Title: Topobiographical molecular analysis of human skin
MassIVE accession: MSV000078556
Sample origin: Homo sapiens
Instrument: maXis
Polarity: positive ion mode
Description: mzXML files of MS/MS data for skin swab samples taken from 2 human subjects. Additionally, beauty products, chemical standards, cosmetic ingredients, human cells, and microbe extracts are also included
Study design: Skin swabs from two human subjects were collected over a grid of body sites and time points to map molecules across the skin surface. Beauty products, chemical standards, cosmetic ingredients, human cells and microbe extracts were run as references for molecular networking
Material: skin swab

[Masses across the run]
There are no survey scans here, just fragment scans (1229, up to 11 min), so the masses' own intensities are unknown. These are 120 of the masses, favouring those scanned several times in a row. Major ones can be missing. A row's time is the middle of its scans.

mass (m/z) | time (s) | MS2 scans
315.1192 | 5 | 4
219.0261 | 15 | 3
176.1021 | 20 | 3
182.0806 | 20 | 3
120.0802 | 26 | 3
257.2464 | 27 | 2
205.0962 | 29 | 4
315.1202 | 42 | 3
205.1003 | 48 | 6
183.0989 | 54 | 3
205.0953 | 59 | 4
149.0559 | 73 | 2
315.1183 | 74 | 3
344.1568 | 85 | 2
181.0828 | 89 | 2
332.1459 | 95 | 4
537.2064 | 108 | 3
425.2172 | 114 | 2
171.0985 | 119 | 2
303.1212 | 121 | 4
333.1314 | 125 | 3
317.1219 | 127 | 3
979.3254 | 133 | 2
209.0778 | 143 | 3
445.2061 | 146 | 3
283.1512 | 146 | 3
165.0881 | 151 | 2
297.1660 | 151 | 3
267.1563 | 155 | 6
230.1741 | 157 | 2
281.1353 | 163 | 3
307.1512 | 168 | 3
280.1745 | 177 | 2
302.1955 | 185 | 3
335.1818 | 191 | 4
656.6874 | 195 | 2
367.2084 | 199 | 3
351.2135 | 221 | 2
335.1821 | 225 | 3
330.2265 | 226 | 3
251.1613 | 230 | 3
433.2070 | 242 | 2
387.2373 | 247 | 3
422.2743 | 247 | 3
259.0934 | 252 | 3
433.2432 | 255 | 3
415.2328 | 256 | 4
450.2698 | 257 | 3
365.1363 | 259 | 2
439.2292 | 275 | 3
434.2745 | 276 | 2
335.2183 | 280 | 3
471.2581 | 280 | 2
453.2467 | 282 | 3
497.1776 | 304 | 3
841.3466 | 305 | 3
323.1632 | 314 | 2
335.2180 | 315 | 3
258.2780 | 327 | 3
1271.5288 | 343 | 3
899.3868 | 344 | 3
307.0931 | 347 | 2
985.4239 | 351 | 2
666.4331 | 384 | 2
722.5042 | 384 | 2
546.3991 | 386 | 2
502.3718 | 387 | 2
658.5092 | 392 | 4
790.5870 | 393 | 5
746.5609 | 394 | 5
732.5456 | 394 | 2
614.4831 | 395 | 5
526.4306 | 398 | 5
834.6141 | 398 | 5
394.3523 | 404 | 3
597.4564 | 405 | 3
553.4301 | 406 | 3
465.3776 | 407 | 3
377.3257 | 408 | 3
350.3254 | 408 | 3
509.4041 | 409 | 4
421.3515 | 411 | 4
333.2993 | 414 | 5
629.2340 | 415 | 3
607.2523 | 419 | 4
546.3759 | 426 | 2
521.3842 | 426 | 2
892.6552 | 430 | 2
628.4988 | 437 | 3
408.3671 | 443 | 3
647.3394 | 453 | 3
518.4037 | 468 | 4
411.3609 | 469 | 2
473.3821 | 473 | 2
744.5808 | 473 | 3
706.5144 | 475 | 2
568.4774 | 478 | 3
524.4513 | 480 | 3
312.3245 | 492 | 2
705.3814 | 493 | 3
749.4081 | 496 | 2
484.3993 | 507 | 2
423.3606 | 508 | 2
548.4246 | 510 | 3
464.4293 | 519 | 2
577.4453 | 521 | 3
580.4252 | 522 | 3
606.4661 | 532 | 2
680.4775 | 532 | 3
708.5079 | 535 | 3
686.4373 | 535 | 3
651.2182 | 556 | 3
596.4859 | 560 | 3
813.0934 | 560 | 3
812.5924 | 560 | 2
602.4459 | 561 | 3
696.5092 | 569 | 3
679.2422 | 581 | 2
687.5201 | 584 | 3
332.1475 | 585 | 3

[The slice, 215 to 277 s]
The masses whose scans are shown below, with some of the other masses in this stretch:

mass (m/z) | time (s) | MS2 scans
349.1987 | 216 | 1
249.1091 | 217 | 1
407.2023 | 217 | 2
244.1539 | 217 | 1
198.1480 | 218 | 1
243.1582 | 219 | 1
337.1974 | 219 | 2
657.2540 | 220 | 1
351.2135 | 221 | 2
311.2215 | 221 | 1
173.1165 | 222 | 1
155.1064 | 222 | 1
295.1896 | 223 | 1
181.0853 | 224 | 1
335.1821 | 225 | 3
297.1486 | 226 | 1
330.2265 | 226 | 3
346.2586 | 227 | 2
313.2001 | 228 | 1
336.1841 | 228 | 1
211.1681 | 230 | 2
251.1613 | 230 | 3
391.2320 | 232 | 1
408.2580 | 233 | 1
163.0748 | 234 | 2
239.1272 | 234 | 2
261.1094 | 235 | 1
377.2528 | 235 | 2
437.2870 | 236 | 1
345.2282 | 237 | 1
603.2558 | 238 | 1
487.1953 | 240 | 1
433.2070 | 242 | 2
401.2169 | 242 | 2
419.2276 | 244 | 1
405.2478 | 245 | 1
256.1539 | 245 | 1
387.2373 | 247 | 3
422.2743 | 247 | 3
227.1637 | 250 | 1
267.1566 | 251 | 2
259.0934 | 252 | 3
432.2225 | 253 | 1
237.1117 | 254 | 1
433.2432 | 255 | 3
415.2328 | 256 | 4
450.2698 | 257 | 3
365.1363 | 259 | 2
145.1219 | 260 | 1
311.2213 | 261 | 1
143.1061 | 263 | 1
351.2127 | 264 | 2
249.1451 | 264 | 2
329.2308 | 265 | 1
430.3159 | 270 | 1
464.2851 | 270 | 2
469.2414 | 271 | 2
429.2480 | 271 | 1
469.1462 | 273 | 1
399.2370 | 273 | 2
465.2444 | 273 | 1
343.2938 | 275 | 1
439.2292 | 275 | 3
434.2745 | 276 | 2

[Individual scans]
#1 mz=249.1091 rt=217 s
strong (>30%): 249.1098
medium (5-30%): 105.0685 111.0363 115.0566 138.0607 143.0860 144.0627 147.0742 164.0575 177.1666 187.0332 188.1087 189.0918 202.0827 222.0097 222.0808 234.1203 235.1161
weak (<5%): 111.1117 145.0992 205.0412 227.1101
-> Ion formula C12H18NaO4+; adduct and structure open. This ion alone may not settle the call.

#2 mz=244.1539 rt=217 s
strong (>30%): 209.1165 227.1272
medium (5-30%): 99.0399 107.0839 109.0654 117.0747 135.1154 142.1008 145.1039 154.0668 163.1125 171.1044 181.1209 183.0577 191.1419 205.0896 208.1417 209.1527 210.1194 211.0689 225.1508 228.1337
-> Best ion formula, uncertain: C12H22NO4+.
Annotated peaks: m/z 107.0839 C8H11+ | m/z 109.0654 C7H9O+ | m/z 135.1154 C10H15+ | m/z 163.1125 C11H15O+ | m/z 181.1209 C11H17O2+ (loss of CH5NO2) | m/z 209.1165 C12H17O3+ (loss of H2O + NH3) | m/z 227.1272 C12H19O4+ (loss of NH3)

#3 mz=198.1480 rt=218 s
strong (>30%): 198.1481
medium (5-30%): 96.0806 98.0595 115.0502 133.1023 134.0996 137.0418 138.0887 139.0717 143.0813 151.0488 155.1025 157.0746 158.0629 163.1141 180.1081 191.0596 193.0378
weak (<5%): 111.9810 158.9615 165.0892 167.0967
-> Best ion formula, uncertain: C11H20NO2+.

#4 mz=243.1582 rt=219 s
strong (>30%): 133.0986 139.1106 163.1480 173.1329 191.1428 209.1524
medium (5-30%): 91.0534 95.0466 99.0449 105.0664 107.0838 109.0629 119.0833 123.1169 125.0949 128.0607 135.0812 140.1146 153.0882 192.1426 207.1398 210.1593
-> Best ion formula, uncertain: C13H23O4+. This scan alone may not settle the call.

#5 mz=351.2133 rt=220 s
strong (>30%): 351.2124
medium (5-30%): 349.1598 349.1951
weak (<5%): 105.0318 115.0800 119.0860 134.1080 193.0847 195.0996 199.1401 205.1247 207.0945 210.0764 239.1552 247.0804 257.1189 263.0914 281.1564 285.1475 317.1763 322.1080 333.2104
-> Best ion formula, uncertain: C18H32NaO5+. This ion alone may not settle the call.

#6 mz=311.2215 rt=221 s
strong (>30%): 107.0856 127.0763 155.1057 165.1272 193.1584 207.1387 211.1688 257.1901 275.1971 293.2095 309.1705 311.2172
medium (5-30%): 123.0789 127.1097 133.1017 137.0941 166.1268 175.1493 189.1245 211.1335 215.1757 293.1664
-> Ion formula C18H31O4+; adduct and structure open.
Annotated peaks: m/z 107.0856 C8H11+ | m/z 123.0789 C8H11O+ | m/z 127.0763 C7H11O2+ | m/z 127.1097 C8H15O+ | m/z 133.1017 C10H13+ | m/z 137.0941 C9H13O+ | m/z 155.1057 C9H15O2+ | m/z 165.1272 C11H17O+ | m/z 193.1584 C13H21O+ | m/z 207.1387 C13H19O2+ | m/z 211.1335 C12H19O3+ | m/z 211.1688 C13H23O2+ | m/z 215.1757 C16H23+ | m/z 257.1901 C18H25O+ (loss of 3 H2O) | m/z 275.1971 C18H27O2+ (loss of 2 H2O) | m/z 293.2095 C18H29O3+ (loss of H2O) | m/z 311.2172 precursor

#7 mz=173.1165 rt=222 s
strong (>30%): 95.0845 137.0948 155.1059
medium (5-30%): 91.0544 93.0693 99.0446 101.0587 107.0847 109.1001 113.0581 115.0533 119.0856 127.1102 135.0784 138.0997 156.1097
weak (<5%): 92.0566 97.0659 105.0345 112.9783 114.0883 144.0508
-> C9H17O3+; most likely C9H16O3 as [M+H]+. No structure assigned.
Annotated peaks: m/z 91.0544 C7H7+ | m/z 93.0693 C7H9+ | m/z 95.0845 C7H11+ (loss of C2H6O3) | m/z 97.0659 C6H9O+ (loss of C3H8O2) | m/z 99.0446 C5H7O2+ (loss of C4H10O) | m/z 101.0587 C5H9O2+ (loss of C4H8O) | m/z 107.0847 C8H11+ | m/z 109.1001 C8H13+ (loss of CH2O2 + H2O) | m/z 113.0581 C6H9O2+ (loss of C3H8O) | m/z 119.0856 C9H11+ (loss of 3 H2O) | m/z 127.1102 C8H15O+ (loss of CH2O2) | m/z 137.0948 C9H13O+ (loss of 2 H2O) | m/z 155.1059 C9H15O2+ (loss of H2O)
Candidates for C9H16O3 [M+H]+, with the chance of each: 20% 4-oxononanoic acid, CCCCCC(=O)CCC(=O)O | 6% 6-(2-hydroxybutyl)oxan-2-one, CCC(O)CC1CCCC(=O)O1 | 74% other

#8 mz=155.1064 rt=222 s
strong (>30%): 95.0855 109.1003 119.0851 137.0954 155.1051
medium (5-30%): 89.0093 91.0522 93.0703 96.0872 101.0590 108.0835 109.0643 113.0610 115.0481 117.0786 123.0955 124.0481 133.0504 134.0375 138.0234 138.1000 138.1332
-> Elutes with scan 7, and the two masses fit one molecule, C9H16O3, as [M+H]+ there and [M+H-H2O]+ here. That would make the ion C9H15O2+.
Annotated peaks: m/z 91.0522 C7H7+ | m/z 93.0703 C7H9+ (loss of C2H6O2) | m/z 95.0855 C7H11+ (loss of C2H4O2) | m/z 101.0590 C5H9O2+ (loss of C4H6) | m/z 109.0643 C7H9O+ (loss of C2H6O) | m/z 109.1003 C8H13+ (loss of CH2O2) | m/z 119.0851 C9H11+ (loss of 2 H2O) | m/z 137.0954 C9H13O+ (loss of H2O) | m/z 155.1051 precursor

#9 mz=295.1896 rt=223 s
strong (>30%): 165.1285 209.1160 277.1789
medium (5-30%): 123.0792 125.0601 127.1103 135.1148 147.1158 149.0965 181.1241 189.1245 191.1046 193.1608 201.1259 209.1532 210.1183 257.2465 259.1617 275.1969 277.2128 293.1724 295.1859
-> Best ion formula, uncertain: C17H27O4+.
Annotated peaks: m/z 123.0792 C8H11O+ | m/z 125.0601 C7H9O2+ | m/z 127.1103 C8H15O+ | m/z 135.1148 C10H15+ | m/z 147.1158 C11H15+ | m/z 149.0965 C10H13O+ | m/z 189.1245 C13H17O+ | m/z 191.1046 C12H15O2+ | m/z 201.1259 C14H17O+ | m/z 209.1160 C12H17O3+ (loss of C5H10O) | m/z 209.1532 C13H21O2+ (loss of C4H6O2) | m/z 277.1789 C17H25O3+ (loss of H2O) | m/z 295.1859 precursor

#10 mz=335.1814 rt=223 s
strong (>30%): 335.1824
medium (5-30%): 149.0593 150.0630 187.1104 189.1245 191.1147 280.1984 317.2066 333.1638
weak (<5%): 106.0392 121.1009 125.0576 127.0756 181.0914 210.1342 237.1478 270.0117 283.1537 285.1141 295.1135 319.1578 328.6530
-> Best ion formula, uncertain: C17H28NaO5+. This ion alone may not settle the call.
Annotated peaks: m/z 121.1009 C9H13+ | m/z 127.0756 C7H11O2+ | m/z 149.0593 C9H9O2+ | m/z 187.1104 C11H16NaO+ | m/z 189.1245 C11H18NaO+ | m/z 237.1478 C14H21O3+ (loss of C3H7NaO2) | m/z 283.1537 C15H23O5+ (loss of C2H5Na) | m/z 335.1824 precursor

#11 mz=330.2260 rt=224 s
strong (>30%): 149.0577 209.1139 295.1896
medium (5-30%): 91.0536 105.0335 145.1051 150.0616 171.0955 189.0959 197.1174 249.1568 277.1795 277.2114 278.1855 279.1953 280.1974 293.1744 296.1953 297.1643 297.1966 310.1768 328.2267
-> Best ion formula, uncertain: C17H32NO5+. This scan alone may not settle the call.
Annotated peaks: m/z 91.0536 C7H7+ | m/z 105.0335 C7H5O+ | m/z 149.0577 C9H9O2+ | m/z 197.1174 C11H17O3+ | m/z 277.1795 C17H25O3+ (loss of 2 H2O + NH3) | m/z 295.1896 C17H27O4+ (loss of H2O + NH3)

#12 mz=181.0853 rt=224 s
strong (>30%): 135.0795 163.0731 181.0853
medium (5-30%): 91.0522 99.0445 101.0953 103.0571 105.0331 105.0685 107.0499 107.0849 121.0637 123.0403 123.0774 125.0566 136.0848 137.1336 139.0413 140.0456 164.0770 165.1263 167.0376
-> C10H13O3+; most likely C10H12O3 as [M+H]+. No structure assigned.
Annotated peaks: m/z 91.0522 C7H7+ (loss of C3H6O3) | m/z 99.0445 C5H7O2+ (loss of C5H6O) | m/z 105.0331 C7H5O+ (loss of C3H8O2) | m/z 105.0685 C8H9+ (loss of C2H4O3) | m/z 107.0499 C7H7O+ (loss of C3H6O2) | m/z 107.0849 C8H11+ (loss of C2H2O3) | m/z 121.0637 C8H9O+ (loss of C2H4O2) | m/z 135.0795 C9H11O+ (loss of CH2O2) | m/z 163.0731 C10H11O2+ (loss of H2O) | m/z 181.0853 precursor

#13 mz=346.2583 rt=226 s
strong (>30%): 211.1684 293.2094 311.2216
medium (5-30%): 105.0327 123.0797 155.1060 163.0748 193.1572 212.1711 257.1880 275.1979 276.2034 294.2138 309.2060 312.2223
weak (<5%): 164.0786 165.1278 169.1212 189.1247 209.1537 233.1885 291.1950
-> C18H36NO5+; most likely C18H32O5 as [M+NH4]+. No structure assigned.
Annotated peaks: m/z 105.0327 C7H5O+ | m/z 123.0797 C8H11O+ | m/z 155.1060 C9H15O2+ | m/z 163.0748 C10H11O2+ | m/z 165.1278 C11H17O+ | m/z 169.1212 C10H17O2+ | m/z 189.1247 C13H17O+ | m/z 211.1684 C13H23O2+ | m/z 233.1885 C16H25O+ | m/z 257.1880 C18H25O+ | m/z 275.1979 C18H27O2+ | m/z 293.2094 C18H29O3+ (loss of 2 H2O + NH3) | m/z 311.2216 C18H31O4+ (loss of H2O + NH3)

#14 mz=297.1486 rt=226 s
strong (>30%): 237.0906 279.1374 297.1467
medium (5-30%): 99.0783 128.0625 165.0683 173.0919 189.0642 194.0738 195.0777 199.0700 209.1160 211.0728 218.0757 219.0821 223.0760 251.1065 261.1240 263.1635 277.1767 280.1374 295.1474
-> Best ion formula, uncertain: C19H21O3+.
Annotated peaks: m/z 99.0783 C6H11O+ | m/z 165.0683 C13H9+ | m/z 195.0777 C14H11O+ | m/z 209.1160 C12H17O3+ (loss of C7H4) | m/z 211.0728 C14H11O2+ (loss of C5H10O) | m/z 223.0760 C15H11O2+ (loss of C4H10O) | m/z 237.0906 C16H13O2+ (loss of C3H8O) | m/z 251.1065 C17H15O2+ (loss of C2H6O) | m/z 261.1240 C19H17O+ (loss of 2 H2O) | m/z 279.1374 C19H19O2+ (loss of H2O) | m/z 297.1467 precursor
Candidates for C19H20O3 [M+H]+, with the chance of each: 15% Cryptotanshinone, CC1COC2=C1C(=O)C(=O)c1c2ccc2c1CCCC2(C)C | 4% C=CCc1ccc(O)c(-c2cc(CC=C)cc(CO)c2O)c1 | 81% other

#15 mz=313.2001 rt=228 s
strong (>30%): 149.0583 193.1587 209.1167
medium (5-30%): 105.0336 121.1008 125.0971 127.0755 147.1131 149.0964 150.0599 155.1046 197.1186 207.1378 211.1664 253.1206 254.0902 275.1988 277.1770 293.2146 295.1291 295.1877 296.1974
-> Best ion formula, uncertain: C17H29O5+.
Annotated peaks: m/z 105.0336 C7H5O+ | m/z 121.1008 C9H13+ | m/z 125.0971 C8H13O+ | m/z 127.0755 C7H11O2+ | m/z 149.0583 C9H9O2+ | m/z 149.0964 C10H13O+ | m/z 155.1046 C9H15O2+ | m/z 193.1587 C13H21O+ | m/z 207.1378 C13H19O2+ | m/z 209.1167 C12H17O3+ | m/z 211.1664 C13H23O2+ | m/z 277.1770 C17H25O3+ (loss of 2 H2O) | m/z 295.1877 C17H27O4+ (loss of H2O)

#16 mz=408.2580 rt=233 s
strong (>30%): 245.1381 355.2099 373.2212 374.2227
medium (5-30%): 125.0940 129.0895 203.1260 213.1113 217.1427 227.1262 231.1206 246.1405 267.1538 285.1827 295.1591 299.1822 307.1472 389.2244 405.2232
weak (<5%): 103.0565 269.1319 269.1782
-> Ion formula C19H38NO8+; adduct and structure open. This ion alone may not settle the call.
Annotated peaks: m/z 125.0940 C8H13O+ | m/z 129.0895 C7H13O2+ | m/z 203.1260 C10H19O4+ | m/z 213.1113 C11H17O4+ | m/z 217.1427 C11H21O4+ | m/z 231.1206 C11H19O5+ | m/z 245.1381 C12H21O5+ | m/z 299.1822 C16H27O5+ | m/z 355.2099 C19H31O6+ (loss of 2 H2O + NH3) | m/z 373.2212 C19H33O7+ (loss of H2O + NH3)

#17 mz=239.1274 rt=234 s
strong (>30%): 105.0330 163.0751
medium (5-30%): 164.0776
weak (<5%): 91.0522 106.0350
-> C13H19O4+; most likely C13H18O4 as [M+H]+. No structure assigned. Class: Benzene and substituted derivatives.
Annotated peaks: m/z 105.0330 C7H5O+ | m/z 163.0751 C10H11O2+ (loss of C3H8O2)

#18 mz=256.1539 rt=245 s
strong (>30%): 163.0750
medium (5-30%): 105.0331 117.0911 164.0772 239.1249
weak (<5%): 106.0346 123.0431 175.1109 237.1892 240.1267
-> C13H22NO4+; most likely C13H18O4 as [M+NH4]+. No structure assigned.
Annotated peaks: m/z 105.0331 C7H5O+ | m/z 117.0911 C6H13O2+ | m/z 163.0750 C10H11O2+ | m/z 239.1249 C13H19O4+ (loss of NH3)
Candidates for C13H18O4 [M+NH4]+, with the chance of each: 28% 1-(2-hydroxypropoxy)propan-2-yl benzoate, CC(O)COCC(C)OC(=O)c1ccccc1 | 9% 1-(1-hydroxypropan-2-yloxy)propan-2-yl benzoate, CC(CO)OCC(C)OC(=O)c1ccccc1 | 7% 2-(2-hydroxypropoxy)propyl benzoate, CC(O)COC(C)COC(=O)c1ccccc1 | 3% 2-(1-hydroxypropan-2-yloxy)propyl benzoate, CC(CO)OC(C)COC(=O)c1ccccc1 | 53% other

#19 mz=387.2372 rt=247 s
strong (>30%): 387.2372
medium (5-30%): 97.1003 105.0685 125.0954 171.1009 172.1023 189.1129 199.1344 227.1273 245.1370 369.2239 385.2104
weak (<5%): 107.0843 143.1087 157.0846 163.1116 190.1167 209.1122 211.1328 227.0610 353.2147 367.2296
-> Ion formula C20H35O7+; adduct and structure open. This ion alone may not settle the call.
Annotated peaks: m/z 97.1003 C7H13+ | m/z 105.0685 C8H9+ | m/z 107.0843 C8H11+ | m/z 125.0954 C8H13O+ | m/z 157.0846 C8H13O3+ | m/z 163.1116 C11H15O+ | m/z 171.1009 C9H15O3+ | m/z 189.1129 C9H17O4+ | m/z 211.1328 C12H19O3+ | m/z 227.1273 C12H19O4+ | m/z 245.1370 C12H21O5+ | m/z 369.2239 C20H33O6+ (loss of H2O) | m/z 387.2372 precursor

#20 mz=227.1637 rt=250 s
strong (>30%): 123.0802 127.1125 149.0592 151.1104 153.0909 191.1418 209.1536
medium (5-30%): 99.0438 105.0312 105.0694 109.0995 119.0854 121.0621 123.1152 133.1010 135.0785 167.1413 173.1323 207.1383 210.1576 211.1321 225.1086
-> C13H23O3+; most likely C13H22O3 as [M+H]+. No structure assigned.
Annotated peaks: m/z 99.0438 C5H7O2+ | m/z 105.0312 C7H5O+ | m/z 105.0694 C8H9+ | m/z 109.0995 C8H13+ | m/z 119.0854 C9H11+ | m/z 123.0802 C8H11O+ | m/z 123.1152 C9H15+ | m/z 127.1125 C8H15O+ | m/z 133.1010 C10H13+ | m/z 151.1104 C10H15O+ (loss of C3H8O2) | m/z 153.0909 C9H13O2+ (loss of C4H10O) | m/z 167.1413 C11H19O+ (loss of C2H4O2) | m/z 173.1323 C13H17+ (loss of 3 H2O) | m/z 191.1418 C13H19O+ (loss of 2 H2O) | m/z 209.1536 C13H21O2+ (loss of H2O) | m/z 211.1321 C12H19O3+ (loss of CH4)

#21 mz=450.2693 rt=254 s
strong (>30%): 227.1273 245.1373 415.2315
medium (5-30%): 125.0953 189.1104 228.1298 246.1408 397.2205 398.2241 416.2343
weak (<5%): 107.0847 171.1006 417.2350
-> Best ion formula, uncertain: C21H40NO9+.
Annotated peaks: m/z 125.0953 C8H13O+ | m/z 189.1104 C9H17O4+ | m/z 227.1273 C12H19O4+ | m/z 245.1373 C12H21O5+ | m/z 397.2205 C21H33O7+ (loss of 2 H2O + NH3) | m/z 415.2315 C21H35O8+ (loss of H2O + NH3)

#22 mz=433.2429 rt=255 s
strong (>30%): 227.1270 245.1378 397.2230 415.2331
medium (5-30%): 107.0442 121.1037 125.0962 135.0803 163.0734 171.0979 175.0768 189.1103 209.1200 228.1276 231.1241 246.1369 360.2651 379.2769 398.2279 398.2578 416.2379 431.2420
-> Best ion formula, uncertain: C21H37O9+.
Annotated peaks: m/z 125.0962 C8H13O+ | m/z 135.0803 C9H11O+ | m/z 163.0734 C10H11O2+ | m/z 189.1103 C9H17O4+ | m/z 227.1270 C12H19O4+ | m/z 231.1241 C11H19O5+ | m/z 245.1378 C12H21O5+ | m/z 397.2230 C21H33O7+ (loss of 2 H2O) | m/z 415.2331 C21H35O8+ (loss of H2O)

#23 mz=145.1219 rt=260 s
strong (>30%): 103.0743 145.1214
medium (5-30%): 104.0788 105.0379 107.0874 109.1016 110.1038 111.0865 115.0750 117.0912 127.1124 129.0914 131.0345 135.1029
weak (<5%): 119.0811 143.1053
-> C8H17O2+; most likely C8H16O2 as [M+H]+. No structure assigned. Class: Fatty Acyls.
Annotated peaks: m/z 103.0743 C5H11O2+ (loss of C3H6) | m/z 109.1016 C8H13+ (loss of 2 H2O) | m/z 115.0750 C6H11O2+ (loss of C2H6) | m/z 117.0912 C6H13O2+ (loss of C2H4) | m/z 127.1124 C8H15O+ (loss of H2O) | m/z 129.0914 C7H13O2+ (loss of CH4) | m/z 145.1214 precursor
Candidates for C8H16O2 [M+H]+, with the chance of each: 19% Valproic acid, CCCC(CCC)C(=O)O | 10% octanoate, CCCCCCCC(=O)O | 7% Methyl heptanoate, CCCCCCC(=O)OC | 5% 2-Ethylhexanoic acid, CCCCC(CC)C(=O)O | 5% 2-Methylheptanoic acid, CCCCCC(C)C(=O)O | 54% other

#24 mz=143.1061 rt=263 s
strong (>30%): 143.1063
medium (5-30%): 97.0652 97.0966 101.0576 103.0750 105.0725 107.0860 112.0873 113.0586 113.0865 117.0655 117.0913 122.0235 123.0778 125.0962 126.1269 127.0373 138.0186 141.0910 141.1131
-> Ion formula C8H15O2+; adduct and structure open.
Annotated peaks: m/z 97.0652 C6H9O+ (loss of C2H6O) | m/z 101.0576 C5H9O2+ (loss of C3H6) | m/z 103.0750 C5H11O2+ (loss of C3H4) | m/z 107.0860 C8H11+ (loss of 2 H2O) | m/z 113.0586 C6H9O2+ (loss of C2H6) | m/z 117.0913 C6H13O2+ (loss of C2H2) | m/z 125.0962 C8H13O+ (loss of H2O) | m/z 143.1063 precursor
Candidates for C8H14O2 [M+H]+, with the chance of each: 16% CCCC1CCCC(=O)O1 | 5% 4-methyl-4-(2-methylpropyl)oxetan-2-one, CC(C)CC1(C)CC(=O)O1 | 5% 4,4-dimethyloxepan-2-one, CC1(C)CCCOC(=O)C1 | 74% other

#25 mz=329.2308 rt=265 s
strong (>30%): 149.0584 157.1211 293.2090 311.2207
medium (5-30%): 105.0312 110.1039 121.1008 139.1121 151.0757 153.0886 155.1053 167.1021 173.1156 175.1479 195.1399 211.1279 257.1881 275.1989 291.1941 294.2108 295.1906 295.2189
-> Ion formula C18H33O5+; adduct and structure open.
Annotated peaks: m/z 105.0312 C7H5O+ | m/z 121.1008 C9H13+ | m/z 139.1121 C9H15O+ | m/z 149.0584 C9H9O2+ | m/z 151.0757 C9H11O2+ | m/z 153.0886 C9H13O2+ | m/z 155.1053 C9H15O2+ | m/z 157.1211 C9H17O2+ | m/z 173.1156 C9H17O3+ | m/z 175.1479 C13H19+ | m/z 257.1881 C18H25O+ | m/z 275.1989 C18H27O2+ (loss of 3 H2O) | m/z 293.2090 C18H29O3+ (loss of 2 H2O) | m/z 295.1906 C17H27O4+ | m/z 311.2207 C18H31O4+ (loss of H2O)

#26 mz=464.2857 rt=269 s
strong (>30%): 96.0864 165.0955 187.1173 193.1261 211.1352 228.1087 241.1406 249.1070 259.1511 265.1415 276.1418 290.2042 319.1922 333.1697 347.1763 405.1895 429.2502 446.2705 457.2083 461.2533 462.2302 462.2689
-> Best ion formula, uncertain: C22H42NO9+. This ion alone may not settle the call.

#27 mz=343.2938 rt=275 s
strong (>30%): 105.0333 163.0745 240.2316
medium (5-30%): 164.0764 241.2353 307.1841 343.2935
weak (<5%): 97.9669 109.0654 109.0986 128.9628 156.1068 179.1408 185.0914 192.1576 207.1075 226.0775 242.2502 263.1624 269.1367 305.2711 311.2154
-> Ion formula C19H39N2O3+; adduct and structure open.
Annotated peaks: m/z 105.0333 C7H5O+ | m/z 163.0745 C10H11O2+ | m/z 240.2316 C15H30NO+ | m/z 343.2935 precursor

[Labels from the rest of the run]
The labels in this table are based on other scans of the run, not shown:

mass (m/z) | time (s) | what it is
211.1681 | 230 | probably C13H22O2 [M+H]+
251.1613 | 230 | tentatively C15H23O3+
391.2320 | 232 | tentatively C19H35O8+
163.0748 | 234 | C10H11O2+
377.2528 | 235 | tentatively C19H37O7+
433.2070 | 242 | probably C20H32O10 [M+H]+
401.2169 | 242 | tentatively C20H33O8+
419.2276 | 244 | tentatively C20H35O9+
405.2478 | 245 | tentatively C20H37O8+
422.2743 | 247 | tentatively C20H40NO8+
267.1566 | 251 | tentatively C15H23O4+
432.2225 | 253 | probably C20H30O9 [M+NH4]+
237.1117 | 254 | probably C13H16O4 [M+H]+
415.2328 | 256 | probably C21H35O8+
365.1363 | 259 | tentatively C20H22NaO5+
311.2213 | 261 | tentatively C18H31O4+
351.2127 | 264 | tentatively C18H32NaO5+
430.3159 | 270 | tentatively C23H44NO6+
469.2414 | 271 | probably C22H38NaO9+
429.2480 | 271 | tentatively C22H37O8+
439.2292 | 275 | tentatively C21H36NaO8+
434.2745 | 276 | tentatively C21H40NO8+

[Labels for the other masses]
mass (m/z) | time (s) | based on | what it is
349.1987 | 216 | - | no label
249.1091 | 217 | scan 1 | probably C12H18NaO4+
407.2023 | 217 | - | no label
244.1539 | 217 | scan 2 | tentatively C12H22NO4+
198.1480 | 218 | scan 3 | tentatively C11H20NO2+
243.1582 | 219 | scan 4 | tentatively C13H23O4+
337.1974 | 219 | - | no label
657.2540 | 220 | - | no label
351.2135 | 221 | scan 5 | tentatively C18H32NaO5+
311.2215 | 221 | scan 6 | C18H31O4+
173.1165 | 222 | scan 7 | probably C9H16O3 [M+H]+
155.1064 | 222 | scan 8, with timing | probably [M+H-H2O]+ of the molecule that gives 173.1165 (C9H16O3)
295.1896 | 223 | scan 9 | tentatively C17H27O4+
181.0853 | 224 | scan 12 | probably C10H12O3 [M+H]+
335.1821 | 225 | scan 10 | tentatively C17H28NaO5+
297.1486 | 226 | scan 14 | tentatively C19H21O3+
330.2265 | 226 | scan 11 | tentatively C17H32NO5+
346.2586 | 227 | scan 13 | probably C18H32O5 [M+NH4]+
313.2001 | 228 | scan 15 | tentatively C17H29O5+
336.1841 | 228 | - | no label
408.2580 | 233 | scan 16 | probably C19H38NO8+
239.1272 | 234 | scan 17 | probably C13H18O4 [M+H]+
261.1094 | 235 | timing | probably [M+Na]+ of the molecule that gives 239.1272 (C13H18O4)
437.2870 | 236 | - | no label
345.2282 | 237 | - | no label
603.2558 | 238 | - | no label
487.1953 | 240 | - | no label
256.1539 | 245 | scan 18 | probably C13H18O4 [M+NH4]+
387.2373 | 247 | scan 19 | probably C20H35O7+
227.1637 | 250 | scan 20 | probably C13H22O3 [M+H]+
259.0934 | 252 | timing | probably [M+Na]+ of the molecule that gives 237.1117 (C13H16O4)
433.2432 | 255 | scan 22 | tentatively C21H37O9+
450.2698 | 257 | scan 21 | tentatively C21H40NO9+
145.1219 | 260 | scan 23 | probably C8H16O2 [M+H]+
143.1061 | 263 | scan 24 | C8H15O2+
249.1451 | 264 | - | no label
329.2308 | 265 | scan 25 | C18H33O5+
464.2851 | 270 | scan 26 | tentatively C22H42NO9+
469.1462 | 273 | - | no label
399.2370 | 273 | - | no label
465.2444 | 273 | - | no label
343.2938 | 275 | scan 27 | C19H39N2O3+

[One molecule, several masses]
- At 222 s, 2 masses probably come from one molecule, C9H16O3: 173.1165 [M+H]+ and 155.1064 [M+H-H2O]+.
- At 234 s, 2 masses probably come from one molecule, C13H18O4: 239.1272 [M+H]+ and 261.1094 [M+Na]+.
- At 254 s, 2 masses probably come from one molecule, C13H16O4: 237.1117 [M+H]+ and 259.0934 [M+Na]+.